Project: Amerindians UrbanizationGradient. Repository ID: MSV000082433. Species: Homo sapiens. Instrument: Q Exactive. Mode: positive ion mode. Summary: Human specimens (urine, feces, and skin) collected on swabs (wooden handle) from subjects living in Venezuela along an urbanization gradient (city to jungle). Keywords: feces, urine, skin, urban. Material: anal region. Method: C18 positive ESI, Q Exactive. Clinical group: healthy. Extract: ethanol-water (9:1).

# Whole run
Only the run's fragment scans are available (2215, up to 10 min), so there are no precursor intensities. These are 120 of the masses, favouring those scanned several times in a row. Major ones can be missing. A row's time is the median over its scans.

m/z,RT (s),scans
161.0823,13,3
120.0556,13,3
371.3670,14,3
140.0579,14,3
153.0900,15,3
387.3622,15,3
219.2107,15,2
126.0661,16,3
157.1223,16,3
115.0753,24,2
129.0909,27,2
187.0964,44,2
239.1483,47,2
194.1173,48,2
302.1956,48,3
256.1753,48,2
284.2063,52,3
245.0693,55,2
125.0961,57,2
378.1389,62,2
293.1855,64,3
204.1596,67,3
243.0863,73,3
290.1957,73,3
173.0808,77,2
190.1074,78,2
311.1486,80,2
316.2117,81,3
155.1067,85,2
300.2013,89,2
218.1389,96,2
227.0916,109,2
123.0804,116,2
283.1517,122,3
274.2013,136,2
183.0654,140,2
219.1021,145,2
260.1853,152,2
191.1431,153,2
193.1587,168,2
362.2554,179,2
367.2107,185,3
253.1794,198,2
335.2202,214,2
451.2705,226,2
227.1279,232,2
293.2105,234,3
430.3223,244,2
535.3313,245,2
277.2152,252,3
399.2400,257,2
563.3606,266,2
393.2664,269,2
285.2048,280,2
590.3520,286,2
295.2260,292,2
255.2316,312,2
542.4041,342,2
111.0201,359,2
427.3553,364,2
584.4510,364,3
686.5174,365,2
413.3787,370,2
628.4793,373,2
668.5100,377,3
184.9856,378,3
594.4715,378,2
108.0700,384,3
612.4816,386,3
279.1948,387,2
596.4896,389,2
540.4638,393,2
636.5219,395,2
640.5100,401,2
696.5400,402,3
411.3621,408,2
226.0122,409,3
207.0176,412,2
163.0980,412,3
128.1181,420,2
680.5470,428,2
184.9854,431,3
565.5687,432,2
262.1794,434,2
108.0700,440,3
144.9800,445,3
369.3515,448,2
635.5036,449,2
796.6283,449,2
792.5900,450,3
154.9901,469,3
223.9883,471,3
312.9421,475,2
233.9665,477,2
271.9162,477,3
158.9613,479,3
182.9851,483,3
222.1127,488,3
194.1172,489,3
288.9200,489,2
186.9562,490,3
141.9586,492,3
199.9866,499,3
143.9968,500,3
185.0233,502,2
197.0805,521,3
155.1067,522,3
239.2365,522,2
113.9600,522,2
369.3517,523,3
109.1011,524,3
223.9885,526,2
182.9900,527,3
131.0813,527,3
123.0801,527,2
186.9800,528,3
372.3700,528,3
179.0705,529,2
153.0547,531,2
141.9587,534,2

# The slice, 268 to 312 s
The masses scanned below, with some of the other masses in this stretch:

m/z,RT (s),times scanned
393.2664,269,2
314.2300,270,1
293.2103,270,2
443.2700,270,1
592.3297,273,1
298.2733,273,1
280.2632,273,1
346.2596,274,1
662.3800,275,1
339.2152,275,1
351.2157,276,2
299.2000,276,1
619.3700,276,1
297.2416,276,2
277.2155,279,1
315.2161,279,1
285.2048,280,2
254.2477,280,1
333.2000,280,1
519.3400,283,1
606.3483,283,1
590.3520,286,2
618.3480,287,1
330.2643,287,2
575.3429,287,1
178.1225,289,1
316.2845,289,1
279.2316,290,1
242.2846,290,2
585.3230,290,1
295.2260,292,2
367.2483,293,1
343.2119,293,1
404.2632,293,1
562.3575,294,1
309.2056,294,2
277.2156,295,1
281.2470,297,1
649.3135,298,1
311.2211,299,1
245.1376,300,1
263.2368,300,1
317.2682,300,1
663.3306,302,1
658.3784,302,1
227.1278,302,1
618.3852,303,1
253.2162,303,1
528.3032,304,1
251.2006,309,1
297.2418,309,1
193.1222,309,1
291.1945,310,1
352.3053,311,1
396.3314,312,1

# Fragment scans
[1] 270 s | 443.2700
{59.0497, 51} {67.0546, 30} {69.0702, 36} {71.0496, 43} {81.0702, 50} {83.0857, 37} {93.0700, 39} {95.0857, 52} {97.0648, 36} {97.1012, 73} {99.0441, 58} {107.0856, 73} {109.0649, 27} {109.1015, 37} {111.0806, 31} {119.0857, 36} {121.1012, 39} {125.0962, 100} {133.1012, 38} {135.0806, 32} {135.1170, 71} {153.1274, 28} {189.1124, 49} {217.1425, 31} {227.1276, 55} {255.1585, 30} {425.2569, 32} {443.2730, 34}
Fragments with one fitting formula: 135.1170 C10H15+, 119.0857 C9H11+, 111.0806 C7H11O+, 109.1015 C8H13+, 109.0649 C7H9O+, 107.0856 C8H11+, 97.1012 C7H13+, 95.0857 C7H11+, 93.0700 C7H9+, 83.0857 C6H11+, 81.0702 C6H9+, 71.0496 C4H7O+, 69.0702 C5H9+, 67.0546 C5H7+, 59.0497 C3H7O+.

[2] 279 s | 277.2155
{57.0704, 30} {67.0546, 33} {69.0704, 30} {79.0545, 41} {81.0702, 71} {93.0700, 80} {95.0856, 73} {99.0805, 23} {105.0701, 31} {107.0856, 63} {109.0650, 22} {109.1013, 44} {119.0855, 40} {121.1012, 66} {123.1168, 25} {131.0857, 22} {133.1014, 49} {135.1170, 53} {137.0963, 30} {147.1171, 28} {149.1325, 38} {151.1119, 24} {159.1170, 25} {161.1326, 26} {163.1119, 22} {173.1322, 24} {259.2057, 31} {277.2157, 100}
The ion is C18H29O2+. Confidence 1.00.
Peaks:
277.2157 C18H29O2+ precursor
259.2057 C18H27O+ (H2O lost)
173.1322 C13H17+ (C5H12O2 lost)
163.1119 C11H15O+ (C7H14O lost)
161.1326 C12H17+ (C6H12O2 lost)
159.1170 C12H15+ (C6H14O2 lost)
151.1119 C10H15O+ (C8H14O lost)
149.1325 C11H17+ (C7H12O2 lost)
147.1171 C11H15+ (C7H14O2 lost)
137.0963 C9H13O+ (C9H16O lost)
135.1170 C10H15+ (C8H14O2 lost)
131.0857 C10H11+ (C8H18O2 lost)
123.1168 C9H15+ (C9H14O2 lost)
119.0855 C9H11+ (C9H18O2 lost)
109.1013 C8H13+ (C10H16O2 lost)
109.0650 C7H9O+ (C11H20O lost)
107.0856 C8H11+ (C10H18O2 lost)
105.0701 C8H9+ (C10H20O2 lost)
99.0805 C6H11O+ (C12H18O lost)
95.0856 C7H11+ (C11H18O2 lost)
93.0700 C7H9+ (C11H20O2 lost)
81.0702 C6H9+ (C12H20O2 lost)
79.0545 C6H7+ (C12H22O2 lost)
69.0704 C5H9+
67.0546 C5H7+
57.0704 C4H9+

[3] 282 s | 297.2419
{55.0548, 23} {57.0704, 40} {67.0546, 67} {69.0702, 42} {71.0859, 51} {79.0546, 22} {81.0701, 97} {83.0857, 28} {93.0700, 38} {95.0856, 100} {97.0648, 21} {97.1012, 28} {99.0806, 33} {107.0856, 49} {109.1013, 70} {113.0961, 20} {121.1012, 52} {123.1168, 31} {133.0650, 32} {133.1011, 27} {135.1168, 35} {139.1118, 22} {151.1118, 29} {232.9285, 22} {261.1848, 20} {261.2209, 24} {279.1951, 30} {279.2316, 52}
The ion is C18H33O3+. Confidence 1.00.
Peaks:
279.2316 C18H31O2+ (H2O lost)
261.2209 C18H29O+ (2 H2O lost)
151.1118 C10H15O+ (C8H18O2 lost)
139.1118 C9H15O+ (C9H18O2 lost)
135.1168 C10H15+ (C8H18O3 lost)
133.0650 C9H9O+
123.1168 C9H15+ (C9H18O3 lost)
113.0961 C7H13O+ (C11H20O2 lost)
109.1013 C8H13+ (C10H20O3 lost)
107.0856 C8H11+ (C10H22O3 lost)
99.0806 C6H11O+ (C12H22O2 lost)
97.1012 C7H13+
97.0648 C6H9O+
95.0856 C7H11+
93.0700 C7H9+
83.0857 C6H11+
81.0701 C6H9+
79.0546 C6H7+
71.0859 C5H11+
69.0702 C5H9+
67.0546 C5H7+
57.0704 C4H9+
55.0548 C4H7+

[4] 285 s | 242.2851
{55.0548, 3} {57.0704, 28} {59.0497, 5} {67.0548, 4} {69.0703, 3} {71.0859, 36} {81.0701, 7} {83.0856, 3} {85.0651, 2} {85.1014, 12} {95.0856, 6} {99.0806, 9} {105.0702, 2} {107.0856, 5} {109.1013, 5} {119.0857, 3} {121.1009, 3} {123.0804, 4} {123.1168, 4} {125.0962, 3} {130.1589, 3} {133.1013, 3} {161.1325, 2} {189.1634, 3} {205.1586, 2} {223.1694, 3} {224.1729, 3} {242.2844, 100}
The ion is C16H36N+. Confidence 1.00. Class: Organonitrogen compounds.
Peaks:
242.2844 C16H36N+ precursor
130.1589 C8H20N+ (C8H16 lost)
85.1014 C6H13+ (C10H23N lost)
83.0856 C6H11+
71.0859 C5H11+ (C11H25N lost)
69.0703 C5H9+
57.0704 C4H9+ (C12H27N lost)
55.0548 C4H7+

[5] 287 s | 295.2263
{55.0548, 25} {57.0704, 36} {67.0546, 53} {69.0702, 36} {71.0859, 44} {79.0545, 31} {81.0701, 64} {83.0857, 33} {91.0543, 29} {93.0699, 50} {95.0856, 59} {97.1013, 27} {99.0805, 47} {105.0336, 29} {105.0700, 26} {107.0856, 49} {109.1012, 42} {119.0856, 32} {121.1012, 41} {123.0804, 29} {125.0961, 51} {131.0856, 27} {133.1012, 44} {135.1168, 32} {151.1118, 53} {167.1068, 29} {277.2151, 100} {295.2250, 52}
[M+H]+ of C18H30O3. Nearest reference: FA 18:3;O; the fit is partial. Only the carbons, unsaturation and extra oxygens of the chain are known. Compound class: fatty acid.
Peaks:
295.2250 C18H31O3+ precursor
277.2151 C18H29O2+ (H2O lost)
151.1118 C10H15O+ (C8H16O2 lost)
135.1168 C10H15+ (C8H16O3 lost)
131.0856 C10H11+
119.0856 C9H11+ (C9H20O3 lost)
109.1012 C8H13+ (C10H18O3 lost)
107.0856 C8H11+ (C10H20O3 lost)
105.0700 C8H9+ (C10H22O3 lost)
99.0805 C6H11O+ (C12H20O2 lost)
97.1013 C7H13+ (C11H18O3 lost)
95.0856 C7H11+
93.0699 C7H9+
91.0543 C7H7+
83.0857 C6H11+
81.0701 C6H9+
79.0545 C6H7+
71.0859 C5H11+
69.0702 C5H9+
67.0546 C5H7+
57.0704 C4H9+
55.0548 C4H7+

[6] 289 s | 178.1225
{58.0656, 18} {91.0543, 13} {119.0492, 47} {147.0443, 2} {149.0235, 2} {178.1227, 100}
The ion is C11H16NO+. Confidence 1.00.
Candidates for C11H16NO [M]+, with the chance of each:
(3-formylphenyl)methyl-trimethylazanium, C[N+](C)(C)Cc1cccc(C=O)c1 (0.30)
(2-formylphenyl)methyl-trimethylazanium, C[N+](C)(C)Cc1ccccc1C=O (0.27)
trimethyl(phenacyl)azanium, C[N+](C)(C)CC(=O)c1ccccc1 (0.16)
(4-formylphenyl)methyl-trimethylazanium, C[N+](C)(C)Cc1ccc(C=O)cc1 (0.04)
something else (0.23)
Peaks:
178.1227 C11H16NO+ precursor
119.0492 C8H7O+ (C3H9N lost)
91.0543 C7H7+ (C4H9NO lost)
58.0656 C3H8N+ (C8H8O lost)

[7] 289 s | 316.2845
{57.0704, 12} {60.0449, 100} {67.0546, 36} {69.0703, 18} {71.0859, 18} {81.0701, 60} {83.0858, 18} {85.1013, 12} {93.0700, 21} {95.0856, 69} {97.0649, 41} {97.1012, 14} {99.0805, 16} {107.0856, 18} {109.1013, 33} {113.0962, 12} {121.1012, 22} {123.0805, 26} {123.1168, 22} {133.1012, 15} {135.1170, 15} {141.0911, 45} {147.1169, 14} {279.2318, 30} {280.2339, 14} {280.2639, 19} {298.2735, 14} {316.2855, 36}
The ion is C18H38NO3+. Confidence 0.99.
Peaks:
316.2855 C18H38NO3+ precursor
298.2735 C18H36NO2+ (H2O lost)
280.2639 C18H34NO+ (2 H2O lost)
147.1169 C11H15+
141.0911 C8H13O2+
135.1170 C10H15+
123.1168 C9H15+
113.0962 C7H13O+
109.1013 C8H13+
107.0856 C8H11+
99.0805 C6H11O+
97.1012 C7H13+
97.0649 C6H9O+
95.0856 C7H11+
93.0700 C7H9+
85.1013 C6H13+
83.0858 C6H11+
81.0701 C6H9+
71.0859 C5H11+
69.0703 C5H9+
67.0546 C5H7+
60.0449 C2H6NO+
57.0704 C4H9+

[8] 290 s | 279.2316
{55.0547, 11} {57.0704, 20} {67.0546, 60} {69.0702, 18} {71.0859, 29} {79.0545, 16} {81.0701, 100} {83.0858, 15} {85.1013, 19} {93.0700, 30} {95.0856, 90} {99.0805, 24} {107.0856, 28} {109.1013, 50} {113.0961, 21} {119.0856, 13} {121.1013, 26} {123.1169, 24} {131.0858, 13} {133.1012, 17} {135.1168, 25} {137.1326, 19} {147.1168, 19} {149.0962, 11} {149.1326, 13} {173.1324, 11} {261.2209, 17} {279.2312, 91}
The ion is C18H31O2+. Confidence 1.00. Class: Fatty Acyls.
Peaks:
279.2312 C18H31O2+ precursor
261.2209 C18H29O+ (H2O lost)
149.1326 C11H17+ (C7H14O2 lost)
149.0962 C10H13O+ (C8H18O lost)
147.1168 C11H15+ (C7H16O2 lost)
137.1326 C10H17+ (C8H14O2 lost)
135.1168 C10H15+ (C8H16O2 lost)
131.0858 C10H11+
123.1169 C9H15+ (C9H16O2 lost)
119.0856 C9H11+ (C9H20O2 lost)
113.0961 C7H13O+ (C11H18O lost)
109.1013 C8H13+ (C10H18O2 lost)
107.0856 C8H11+ (C10H20O2 lost)
99.0805 C6H11O+ (C12H20O lost)
95.0856 C7H11+ (C11H20O2 lost)
93.0700 C7H9+ (C11H22O2 lost)
85.1013 C6H13+ (C12H18O2 lost)
83.0858 C6H11+ (C12H20O2 lost)
81.0701 C6H9+ (C12H22O2 lost)
79.0545 C6H7+
71.0859 C5H11+
69.0702 C5H9+
67.0546 C5H7+
57.0704 C4H9+
55.0547 C4H7+

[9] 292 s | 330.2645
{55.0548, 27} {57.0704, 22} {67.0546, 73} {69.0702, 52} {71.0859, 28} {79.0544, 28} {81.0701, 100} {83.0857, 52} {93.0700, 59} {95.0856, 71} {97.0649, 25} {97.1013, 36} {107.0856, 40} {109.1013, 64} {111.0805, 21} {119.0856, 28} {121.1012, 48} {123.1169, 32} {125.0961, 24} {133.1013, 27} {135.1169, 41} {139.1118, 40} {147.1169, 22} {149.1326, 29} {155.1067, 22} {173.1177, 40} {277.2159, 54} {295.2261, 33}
Ion C18H36NO4+, likely [M+NH4]+ of C18H32O4; structure open. Confidence 0.99.
Peaks:
295.2261 C18H31O3+ (H2O + NH3 lost)
277.2159 C18H29O2+ (2 H2O + NH3 lost)
173.1177 C9H17O3+ (C9H19NO lost)
155.1067 C9H15O2+ (C9H21NO2 lost)
149.1326 C11H17+
147.1169 C11H15+
139.1118 C9H15O+ (C9H21NO3 lost)
135.1169 C10H15+
123.1169 C9H15+
119.0856 C9H11+
111.0805 C7H11O+
109.1013 C8H13+
107.0856 C8H11+
97.1013 C7H13+
97.0649 C6H9O+
95.0856 C7H11+
93.0700 C7H9+
83.0857 C6H11+
81.0701 C6H9+
79.0544 C6H7+
71.0859 C5H11+
69.0702 C5H9+
67.0546 C5H7+
57.0704 C4H9+
55.0548 C4H7+

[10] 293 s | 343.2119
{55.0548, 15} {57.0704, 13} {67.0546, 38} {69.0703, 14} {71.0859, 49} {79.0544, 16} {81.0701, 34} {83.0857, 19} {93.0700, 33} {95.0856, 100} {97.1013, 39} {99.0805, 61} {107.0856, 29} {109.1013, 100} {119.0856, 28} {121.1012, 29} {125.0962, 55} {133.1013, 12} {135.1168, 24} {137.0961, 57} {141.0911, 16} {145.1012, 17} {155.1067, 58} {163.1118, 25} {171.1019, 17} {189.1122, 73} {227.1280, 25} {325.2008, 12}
The ion is C18H31O6+. Confidence 0.96.
Peaks:
325.2008 C18H29O5+ (H2O lost)
227.1280 C12H19O4+ (C6H12O2 lost)
189.1122 C9H17O4+ (C9H14O2 lost)
171.1019 C9H15O3+ (C9H16O3 lost)
163.1118 C11H15O+ (C7H16O5 lost)
155.1067 C9H15O2+ (C9H16O4 lost)
145.1012 C11H13+
141.0911 C8H13O2+
137.0961 C9H13O+
135.1168 C10H15+
119.0856 C9H11+
109.1013 C8H13+
107.0856 C8H11+
99.0805 C6H11O+
97.1013 C7H13+
95.0856 C7H11+
93.0700 C7H9+
83.0857 C6H11+
81.0701 C6H9+
79.0544 C6H7+
71.0859 C5H11+
69.0703 C5H9+
67.0546 C5H7+
57.0704 C4H9+
55.0548 C4H7+

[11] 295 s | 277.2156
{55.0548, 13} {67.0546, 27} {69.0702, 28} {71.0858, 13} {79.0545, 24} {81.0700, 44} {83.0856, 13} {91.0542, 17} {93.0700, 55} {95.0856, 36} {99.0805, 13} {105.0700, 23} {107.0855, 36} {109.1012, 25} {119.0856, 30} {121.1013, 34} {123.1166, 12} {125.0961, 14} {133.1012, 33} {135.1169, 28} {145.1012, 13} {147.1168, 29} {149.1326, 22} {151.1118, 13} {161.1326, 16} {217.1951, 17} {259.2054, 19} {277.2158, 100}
Comes out with scan 5, and together they fit one molecule, C18H30O3, as [M+H]+ there and [M+H-H2O]+ here. That would make the ion C18H29O2+.
Peaks:
277.2158 C18H29O2+ precursor
259.2054 C18H27O+ (H2O lost)
217.1951 C16H25+ (C2H4O2 lost)
161.1326 C12H17+ (C6H12O2 lost)
151.1118 C10H15O+ (C8H14O lost)
149.1326 C11H17+ (C7H12O2 lost)
147.1168 C11H15+ (C7H14O2 lost)
145.1012 C11H13+ (C7H16O2 lost)
135.1169 C10H15+ (C8H14O2 lost)
123.1166 C9H15+ (C9H14O2 lost)
119.0856 C9H11+ (C9H18O2 lost)
109.1012 C8H13+ (C10H16O2 lost)
107.0855 C8H11+ (C10H18O2 lost)
105.0700 C8H9+ (C10H20O2 lost)
99.0805 C6H11O+ (C12H18O lost)
95.0856 C7H11+ (C11H18O2 lost)
93.0700 C7H9+ (C11H20O2 lost)
91.0542 C7H7+ (C11H22O2 lost)
83.0856 C6H11+ (C12H18O2 lost)
81.0700 C6H9+ (C12H20O2 lost)
79.0545 C6H7+ (C12H22O2 lost)
71.0858 C5H11+
69.0702 C5H9+
67.0546 C5H7+
55.0548 C4H7+

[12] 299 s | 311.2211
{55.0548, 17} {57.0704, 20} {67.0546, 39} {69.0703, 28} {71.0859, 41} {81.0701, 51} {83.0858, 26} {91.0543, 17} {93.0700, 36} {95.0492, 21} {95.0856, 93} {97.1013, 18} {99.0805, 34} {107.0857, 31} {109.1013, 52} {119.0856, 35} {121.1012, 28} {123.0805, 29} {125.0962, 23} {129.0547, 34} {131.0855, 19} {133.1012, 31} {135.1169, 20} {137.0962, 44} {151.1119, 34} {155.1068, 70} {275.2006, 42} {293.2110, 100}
The ion is C18H31O4+. Confidence 1.00.
Peaks:
293.2110 C18H29O3+ (H2O lost)
275.2006 C18H27O2+ (2 H2O lost)
155.1068 C9H15O2+ (C9H16O2 lost)
151.1119 C10H15O+ (C8H16O3 lost)
137.0962 C9H13O+ (C9H18O3 lost)
135.1169 C10H15+ (C8H16O4 lost)
131.0855 C10H11+
129.0547 C6H9O3+ (C12H22O lost)
119.0856 C9H11+ (C9H20O4 lost)
109.1013 C8H13+
107.0857 C8H11+
99.0805 C6H11O+
97.1013 C7H13+
95.0856 C7H11+
95.0492 C6H7O+
93.0700 C7H9+
91.0543 C7H7+
83.0858 C6H11+
81.0701 C6H9+
71.0859 C5H11+
69.0703 C5H9+
67.0546 C5H7+
57.0704 C4H9+
55.0548 C4H7+

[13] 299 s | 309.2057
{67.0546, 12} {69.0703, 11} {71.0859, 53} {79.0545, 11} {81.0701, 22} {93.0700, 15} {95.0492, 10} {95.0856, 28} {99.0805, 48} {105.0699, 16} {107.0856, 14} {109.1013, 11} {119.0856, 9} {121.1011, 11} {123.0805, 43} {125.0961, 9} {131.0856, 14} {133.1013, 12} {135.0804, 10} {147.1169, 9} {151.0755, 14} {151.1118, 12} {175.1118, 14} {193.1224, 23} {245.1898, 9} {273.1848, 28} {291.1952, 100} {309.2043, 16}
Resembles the [M+H-2H2O]+ spectrum of FA 18:2;O3 (m/z 293.2111); the precursor differs by +O. Ion formula C18H29O4+. The scaffold is a hypothesis.
Peaks:
309.2043 C18H29O4+ precursor
291.1952 C18H27O3+ (H2O lost)
273.1848 C18H25O2+ (2 H2O lost)
245.1898 C17H25O+ (CH2O2 + H2O lost)
175.1118 C12H15O+ (C6H14O3 lost)
151.1118 C10H15O+ (C8H14O3 lost)
151.0755 C9H11O2+ (C9H18O2 lost)
147.1169 C11H15+ (C7H14O4 lost)
135.0804 C9H11O+ (C9H18O3 lost)
131.0856 C10H11+ (C8H18O4 lost)
119.0856 C9H11+ (C9H18O4 lost)
109.1013 C8H13+
107.0856 C8H11+
105.0699 C8H9+
99.0805 C6H11O+
95.0856 C7H11+
95.0492 C6H7O+
93.0700 C7H9+
81.0701 C6H9+
79.0545 C6H7+
69.0703 C5H9+
67.0546 C5H7+

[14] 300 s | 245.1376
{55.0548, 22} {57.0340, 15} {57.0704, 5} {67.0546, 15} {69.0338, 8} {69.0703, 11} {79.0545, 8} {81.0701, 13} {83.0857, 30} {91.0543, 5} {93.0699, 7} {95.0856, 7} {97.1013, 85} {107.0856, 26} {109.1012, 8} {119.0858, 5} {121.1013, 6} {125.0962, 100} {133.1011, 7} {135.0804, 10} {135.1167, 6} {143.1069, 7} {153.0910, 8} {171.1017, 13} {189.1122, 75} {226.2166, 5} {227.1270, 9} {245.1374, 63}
The ion is C12H21O5+. Confidence 1.00.
Peaks:
245.1374 C12H21O5+ precursor
227.1270 C12H19O4+ (H2O lost)
189.1122 C9H17O4+ (C3H4O lost)
171.1017 C9H15O3+ (C3H6O2 lost)
153.0910 C9H13O2+ (C3H8O3 lost)
143.1069 C8H15O2+ (C4H6O3 lost)
135.1167 C10H15+ (C2H6O5 lost)
135.0804 C9H11O+
119.0858 C9H11+
109.1012 C8H13+ (C4H8O5 lost)
107.0856 C8H11+ (C4H10O5 lost)
97.1013 C7H13+ (C5H8O5 lost)
95.0856 C7H11+ (C5H10O5 lost)
93.0699 C7H9+ (C5H12O5 lost)
91.0543 C7H7+
83.0857 C6H11+ (C6H10O5 lost)
81.0701 C6H9+ (C6H12O5 lost)
79.0545 C6H7+ (C6H14O5 lost)
69.0703 C5H9+ (C7H12O5 lost)
69.0338 C4H5O+ (C8H16O4 lost)
67.0546 C5H7+ (C7H14O5 lost)
57.0704 C4H9+ (C8H12O5 lost)
57.0340 C3H5O+ (C9H16O4 lost)
55.0548 C4H7+ (C8H14O5 lost)

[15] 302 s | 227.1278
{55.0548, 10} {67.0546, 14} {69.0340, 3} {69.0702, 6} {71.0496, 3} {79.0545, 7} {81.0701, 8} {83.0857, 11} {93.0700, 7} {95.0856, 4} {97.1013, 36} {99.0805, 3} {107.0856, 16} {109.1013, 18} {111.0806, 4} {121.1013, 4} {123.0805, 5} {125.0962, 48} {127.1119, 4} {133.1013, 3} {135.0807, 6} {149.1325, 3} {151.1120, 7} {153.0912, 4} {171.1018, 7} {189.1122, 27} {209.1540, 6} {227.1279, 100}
The ion is C12H19O4+. May be an in-source fragment. Confidence 1.00.
Peaks:
227.1279 C12H19O4+ precursor
189.1122 C9H17O4+ (C3H2 lost)
171.1018 C9H15O3+ (C3H4O lost)
153.0912 C9H13O2+ (C3H6O2 lost)
151.1120 C10H15O+ (C2H4O3 lost)
149.1325 C11H17+ (CH2O4 lost)
135.0807 C9H11O+ (C3H8O3 lost)
127.1119 C8H15O+ (C4H4O3 lost)
111.0806 C7H11O+ (C5H8O3 lost)
109.1013 C8H13+ (C4H6O4 lost)
107.0856 C8H11+ (C4H8O4 lost)
99.0805 C6H11O+ (C6H8O3 lost)
97.1013 C7H13+ (C5H6O4 lost)
95.0856 C7H11+ (C5H8O4 lost)
93.0700 C7H9+ (C5H10O4 lost)
83.0857 C6H11+ (C6H8O4 lost)
81.0701 C6H9+ (C6H10O4 lost)
79.0545 C6H7+ (C6H12O4 lost)
71.0496 C4H7O+ (C8H12O3 lost)
69.0702 C5H9+ (C7H10O4 lost)
69.0340 C4H5O+ (C8H14O3 lost)
67.0546 C5H7+ (C7H12O4 lost)
55.0548 C4H7+ (C8H12O4 lost)

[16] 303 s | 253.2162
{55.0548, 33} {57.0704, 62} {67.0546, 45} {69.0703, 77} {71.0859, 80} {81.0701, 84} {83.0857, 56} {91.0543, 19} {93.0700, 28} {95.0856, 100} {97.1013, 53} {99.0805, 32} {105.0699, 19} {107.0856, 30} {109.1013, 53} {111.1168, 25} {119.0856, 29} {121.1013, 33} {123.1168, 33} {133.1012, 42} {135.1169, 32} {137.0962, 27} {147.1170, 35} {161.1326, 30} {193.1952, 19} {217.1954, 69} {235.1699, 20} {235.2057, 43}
The ion is C16H29O2+. Confidence 1.00. Class: Fatty Acyls.
Peaks:
235.2057 C16H27O+ (H2O lost)
217.1954 C16H25+ (2 H2O lost)
193.1952 C14H25+ (C2H4O2 lost)
137.0962 C9H13O+ (C7H16O lost)
135.1169 C10H15+ (C6H14O2 lost)
123.1168 C9H15+ (C7H14O2 lost)
119.0856 C9H11+
111.1168 C8H15+ (C8H14O2 lost)
109.1013 C8H13+ (C8H16O2 lost)
107.0856 C8H11+ (C8H18O2 lost)
105.0699 C8H9+
99.0805 C6H11O+ (C10H18O lost)
97.1013 C7H13+ (C9H16O2 lost)
95.0856 C7H11+ (C9H18O2 lost)
93.0700 C7H9+ (C9H20O2 lost)
91.0543 C7H7+
83.0857 C6H11+ (C10H18O2 lost)
81.0701 C6H9+ (C10H20O2 lost)
71.0859 C5H11+ (C11H18O2 lost)
69.0703 C5H9+ (C11H20O2 lost)
67.0546 C5H7+ (C11H22O2 lost)
57.0704 C4H9+ (C12H20O2 lost)
55.0548 C4H7+ (C12H22O2 lost)

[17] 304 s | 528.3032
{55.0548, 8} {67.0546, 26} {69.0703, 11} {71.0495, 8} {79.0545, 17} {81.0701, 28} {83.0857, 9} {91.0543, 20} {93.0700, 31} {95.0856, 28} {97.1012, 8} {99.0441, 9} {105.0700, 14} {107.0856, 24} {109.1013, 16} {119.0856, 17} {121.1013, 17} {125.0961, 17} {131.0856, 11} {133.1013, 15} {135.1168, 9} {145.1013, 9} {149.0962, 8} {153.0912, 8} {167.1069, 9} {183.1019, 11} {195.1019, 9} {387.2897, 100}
Ion formula probably C24H42N5O8+. This spectrum alone may not be enough to confirm it. Confidence 0.54.
Peaks:
387.2897 C23H37N3O2+•
195.1019 C11H15O3+
183.1019 C10H15O3+
167.1069 C10H15O2+
153.0912 C9H13O2+
149.0962 C10H13O+
145.1013 C11H13+
135.1168 C10H15+
131.0856 C10H11+
119.0856 C9H11+
109.1013 C8H13+
107.0856 C8H11+
105.0700 C8H9+
99.0441 C5H7O2+
97.1012 C7H13+
95.0856 C7H11+
93.0700 C7H9+
91.0543 C7H7+
83.0857 C6H11+
81.0701 C6H9+
79.0545 C6H7+
71.0495 C4H7O+
69.0703 C5H9+
67.0546 C5H7+
55.0548 C4H7+

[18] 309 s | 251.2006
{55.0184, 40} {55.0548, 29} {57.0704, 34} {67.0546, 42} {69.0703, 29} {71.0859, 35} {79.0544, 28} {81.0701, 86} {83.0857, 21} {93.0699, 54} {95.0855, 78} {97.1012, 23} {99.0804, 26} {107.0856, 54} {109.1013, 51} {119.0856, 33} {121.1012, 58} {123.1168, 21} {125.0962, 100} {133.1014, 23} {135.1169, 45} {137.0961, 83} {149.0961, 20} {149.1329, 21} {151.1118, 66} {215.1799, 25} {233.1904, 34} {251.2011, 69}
The ion is C16H27O2+. Confidence 1.00.
Peaks:
251.2011 C16H27O2+ precursor
233.1904 C16H25O+ (H2O lost)
215.1799 C16H23+ (2 H2O lost)
151.1118 C10H15O+ (C6H12O lost)
149.1329 C11H17+ (C5H10O2 lost)
149.0961 C10H13O+ (C6H14O lost)
137.0961 C9H13O+ (C7H14O lost)
135.1169 C10H15+ (C6H12O2 lost)
123.1168 C9H15+ (C7H12O2 lost)
119.0856 C9H11+ (C7H16O2 lost)
109.1013 C8H13+ (C8H14O2 lost)
107.0856 C8H11+ (C8H16O2 lost)
99.0804 C6H11O+ (C10H16O lost)
97.1012 C7H13+ (C9H14O2 lost)
95.0855 C7H11+ (C9H16O2 lost)
93.0699 C7H9+ (C9H18O2 lost)
83.0857 C6H11+ (C10H16O2 lost)
81.0701 C6H9+ (C10H18O2 lost)
79.0544 C6H7+ (C10H20O2 lost)
71.0859 C5H11+ (C11H16O2 lost)
69.0703 C5H9+ (C11H18O2 lost)
67.0546 C5H7+ (C11H20O2 lost)
57.0704 C4H9+ (C12H18O2 lost)
55.0548 C4H7+ (C12H20O2 lost)
55.0184 C3H3O+ (C13H24O lost)

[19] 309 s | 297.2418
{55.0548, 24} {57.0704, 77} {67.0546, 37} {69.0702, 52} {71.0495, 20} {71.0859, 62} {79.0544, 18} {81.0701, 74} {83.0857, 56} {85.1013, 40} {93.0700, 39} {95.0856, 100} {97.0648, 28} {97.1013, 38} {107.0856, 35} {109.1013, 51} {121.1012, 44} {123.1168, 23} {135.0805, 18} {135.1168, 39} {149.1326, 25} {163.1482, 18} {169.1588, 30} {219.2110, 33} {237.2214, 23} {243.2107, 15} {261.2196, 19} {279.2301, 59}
The ion is C18H33O3+. Confidence 1.00.
Peaks:
243.2107 C18H27+ (3 H2O lost)
237.2214 C16H29O+ (C2H4O2 lost)
219.2110 C16H27+ (C2H6O3 lost)
169.1588 C11H21O+ (C7H12O2 lost)
163.1482 C12H19+ (C6H14O3 lost)
149.1326 C11H17+ (C7H16O3 lost)
135.1168 C10H15+ (C8H18O3 lost)
135.0805 C9H11O+
123.1168 C9H15+ (C9H18O3 lost)
109.1013 C8H13+ (C10H20O3 lost)
107.0856 C8H11+ (C10H22O3 lost)
97.1013 C7H13+
97.0648 C6H9O+
95.0856 C7H11+
93.0700 C7H9+
85.1013 C6H13+
83.0857 C6H11+
81.0701 C6H9+
79.0544 C6H7+
71.0859 C5H11+
71.0495 C4H7O+
69.0702 C5H9+
67.0546 C5H7+
57.0704 C4H9+
55.0548 C4H7+

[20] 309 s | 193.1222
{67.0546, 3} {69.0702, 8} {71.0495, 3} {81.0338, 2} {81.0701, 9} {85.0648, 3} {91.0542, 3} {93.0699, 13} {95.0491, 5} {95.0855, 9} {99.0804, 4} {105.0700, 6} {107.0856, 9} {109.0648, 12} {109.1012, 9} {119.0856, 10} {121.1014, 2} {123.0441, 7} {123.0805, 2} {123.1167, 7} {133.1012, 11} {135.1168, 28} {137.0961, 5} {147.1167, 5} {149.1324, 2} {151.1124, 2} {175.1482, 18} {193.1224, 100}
The ion is C12H17O2+. May be an in-source fragment. Confidence 1.00.
Peaks:
193.1224 C12H17O2+ precursor
151.1124 C10H15O+ (C2H2O lost)
149.1324 C11H17+ (CO2 lost)
147.1167 C11H15+ (CH2O2 lost)
137.0961 C9H13O+ (C3H4O lost)
135.1168 C10H15+ (C2H2O2 lost)
123.1167 C9H15+ (C3H2O2 lost)
123.0441 C7H7O2+ (C5H10 lost)
119.0856 C9H11+ (C3H6O2 lost)
109.1012 C8H13+ (C4H4O2 lost)
109.0648 C7H9O+ (C5H8O lost)
107.0856 C8H11+ (C4H6O2 lost)
105.0700 C8H9+ (C4H8O2 lost)
99.0804 C6H11O+ (C6H6O lost)
95.0855 C7H11+ (C5H6O2 lost)
95.0491 C6H7O+ (C6H10O lost)
93.0699 C7H9+ (C5H8O2 lost)
91.0542 C7H7+ (C5H10O2 lost)
85.0648 C5H9O+ (C7H8O lost)
81.0701 C6H9+ (C6H8O2 lost)
81.0338 C5H5O+ (C7H12O lost)
71.0495 C4H7O+ (C8H10O lost)
69.0702 C5H9+ (C7H8O2 lost)
67.0546 C5H7+ (C7H10O2 lost)

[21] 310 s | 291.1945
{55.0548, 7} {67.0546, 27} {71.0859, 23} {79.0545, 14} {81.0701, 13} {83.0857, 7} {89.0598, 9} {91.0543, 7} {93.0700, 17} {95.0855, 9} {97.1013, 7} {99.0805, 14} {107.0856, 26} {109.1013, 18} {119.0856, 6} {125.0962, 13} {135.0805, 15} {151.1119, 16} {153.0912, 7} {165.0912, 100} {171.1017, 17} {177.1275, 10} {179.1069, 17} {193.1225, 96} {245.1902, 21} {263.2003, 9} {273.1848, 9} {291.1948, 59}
The ion is C18H27O3+. Confidence 0.98.
Peaks:
291.1948 C18H27O3+ precursor
273.1848 C18H25O2+ (H2O lost)
263.2003 C17H27O2+ (CO lost)
245.1902 C17H25O+ (CH2O2 lost)
193.1225 C12H17O2+ (C6H10O lost)
179.1069 C11H15O2+ (C7H12O lost)
177.1275 C12H17O+ (C6H10O2 lost)
171.1017 C9H15O3+ (C9H12 lost)
165.0912 C10H13O2+ (C8H14O lost)
153.0912 C9H13O2+ (C9H14O lost)
151.1119 C10H15O+ (C8H12O2 lost)
135.0805 C9H11O+ (C9H16O2 lost)
119.0856 C9H11+ (C9H16O3 lost)
109.1013 C8H13+ (C10H14O3 lost)
107.0856 C8H11+ (C10H16O3 lost)
99.0805 C6H11O+ (C12H16O2 lost)
97.1013 C7H13+ (C11H14O3 lost)
95.0855 C7H11+ (C11H16O3 lost)
93.0700 C7H9+ (C11H18O3 lost)
91.0543 C7H7+
83.0857 C6H11+
81.0701 C6H9+
79.0545 C6H7+
71.0859 C5H11+
67.0546 C5H7+
55.0548 C4H7+

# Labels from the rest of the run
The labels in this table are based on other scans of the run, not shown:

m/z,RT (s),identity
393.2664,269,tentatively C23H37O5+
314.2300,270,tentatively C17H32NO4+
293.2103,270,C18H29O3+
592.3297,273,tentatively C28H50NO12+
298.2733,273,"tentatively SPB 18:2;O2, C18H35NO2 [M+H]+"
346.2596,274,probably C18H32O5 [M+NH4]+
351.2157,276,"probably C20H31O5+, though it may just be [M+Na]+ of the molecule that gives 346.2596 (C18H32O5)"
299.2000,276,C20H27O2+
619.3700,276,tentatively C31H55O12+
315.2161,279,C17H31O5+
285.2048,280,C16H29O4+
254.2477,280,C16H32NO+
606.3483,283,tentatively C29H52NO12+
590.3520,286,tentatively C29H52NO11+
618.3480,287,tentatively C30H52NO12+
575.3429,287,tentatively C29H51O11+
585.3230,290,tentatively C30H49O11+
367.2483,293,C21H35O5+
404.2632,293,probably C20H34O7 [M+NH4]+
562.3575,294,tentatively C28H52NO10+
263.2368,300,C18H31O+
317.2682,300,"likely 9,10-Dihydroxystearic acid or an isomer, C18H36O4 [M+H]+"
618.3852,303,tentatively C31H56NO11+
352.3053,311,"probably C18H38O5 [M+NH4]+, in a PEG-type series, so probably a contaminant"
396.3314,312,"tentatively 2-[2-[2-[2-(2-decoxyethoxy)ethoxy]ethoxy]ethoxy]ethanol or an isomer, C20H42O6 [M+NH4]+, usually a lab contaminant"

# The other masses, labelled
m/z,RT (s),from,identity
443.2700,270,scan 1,unassigned
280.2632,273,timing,probably [M+H-H2O]+ of the molecule that gives 298.2733 (tentatively SPB 18:2;O2)
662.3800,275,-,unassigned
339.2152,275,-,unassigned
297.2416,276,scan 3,C18H33O3+
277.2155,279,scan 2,C18H29O2+
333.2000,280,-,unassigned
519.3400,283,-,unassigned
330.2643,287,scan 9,probably C18H32O4 [M+NH4]+
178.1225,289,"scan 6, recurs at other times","C11H16NO+ (perhaps background, or a peak's tail)"
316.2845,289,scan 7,C18H38NO3+
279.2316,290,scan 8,C18H31O2+
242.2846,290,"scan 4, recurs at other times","C16H36N+ (perhaps background, or a peak's tail)"
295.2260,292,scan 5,"tentatively FA 18:3;O or an isomer, C18H30O3 [M+H]+"
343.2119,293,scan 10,C18H31O6+
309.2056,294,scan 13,C18H29O4+
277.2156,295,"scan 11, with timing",probably [M+H-H2O]+ of the molecule that gives 295.2260 (tentatively FA 18:3;O or an isomer)
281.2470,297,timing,"probably [M+H-2H2O]+ of the molecule that gives 317.2682 (likely 9,10-Dihydroxystearic acid or an isomer)"
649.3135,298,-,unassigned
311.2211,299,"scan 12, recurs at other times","C18H31O4+ (perhaps background, or a peak's tail)"
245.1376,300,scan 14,C12H21O5+
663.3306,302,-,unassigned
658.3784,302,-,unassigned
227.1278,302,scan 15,C12H19O4+
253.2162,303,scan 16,C16H29O2+
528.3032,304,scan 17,tentatively C24H42N5O8+
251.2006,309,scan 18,C16H27O2+
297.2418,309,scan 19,C18H33O3+
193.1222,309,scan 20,C12H17O2+
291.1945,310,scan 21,C18H27O3+

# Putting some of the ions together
- At 273 s, 2 masses probably come from one molecule, tentatively SPB 18:2;O2 (C18H35NO2): 298.2733 [M+H]+ and 280.2632 [M+H-H2O]+.
- At 292 s, 2 masses probably come from one molecule, tentatively FA 18:3;O or an isomer (C18H30O3): 295.2260 [M+H]+ and 277.2156 [M+H-H2O]+.
- At 300 s, 2 masses probably come from one molecule, likely 9,10-Dihydroxystearic acid or an isomer (C18H36O4): 317.2682 [M+H]+ and 281.2470 [M+H-2H2O]+.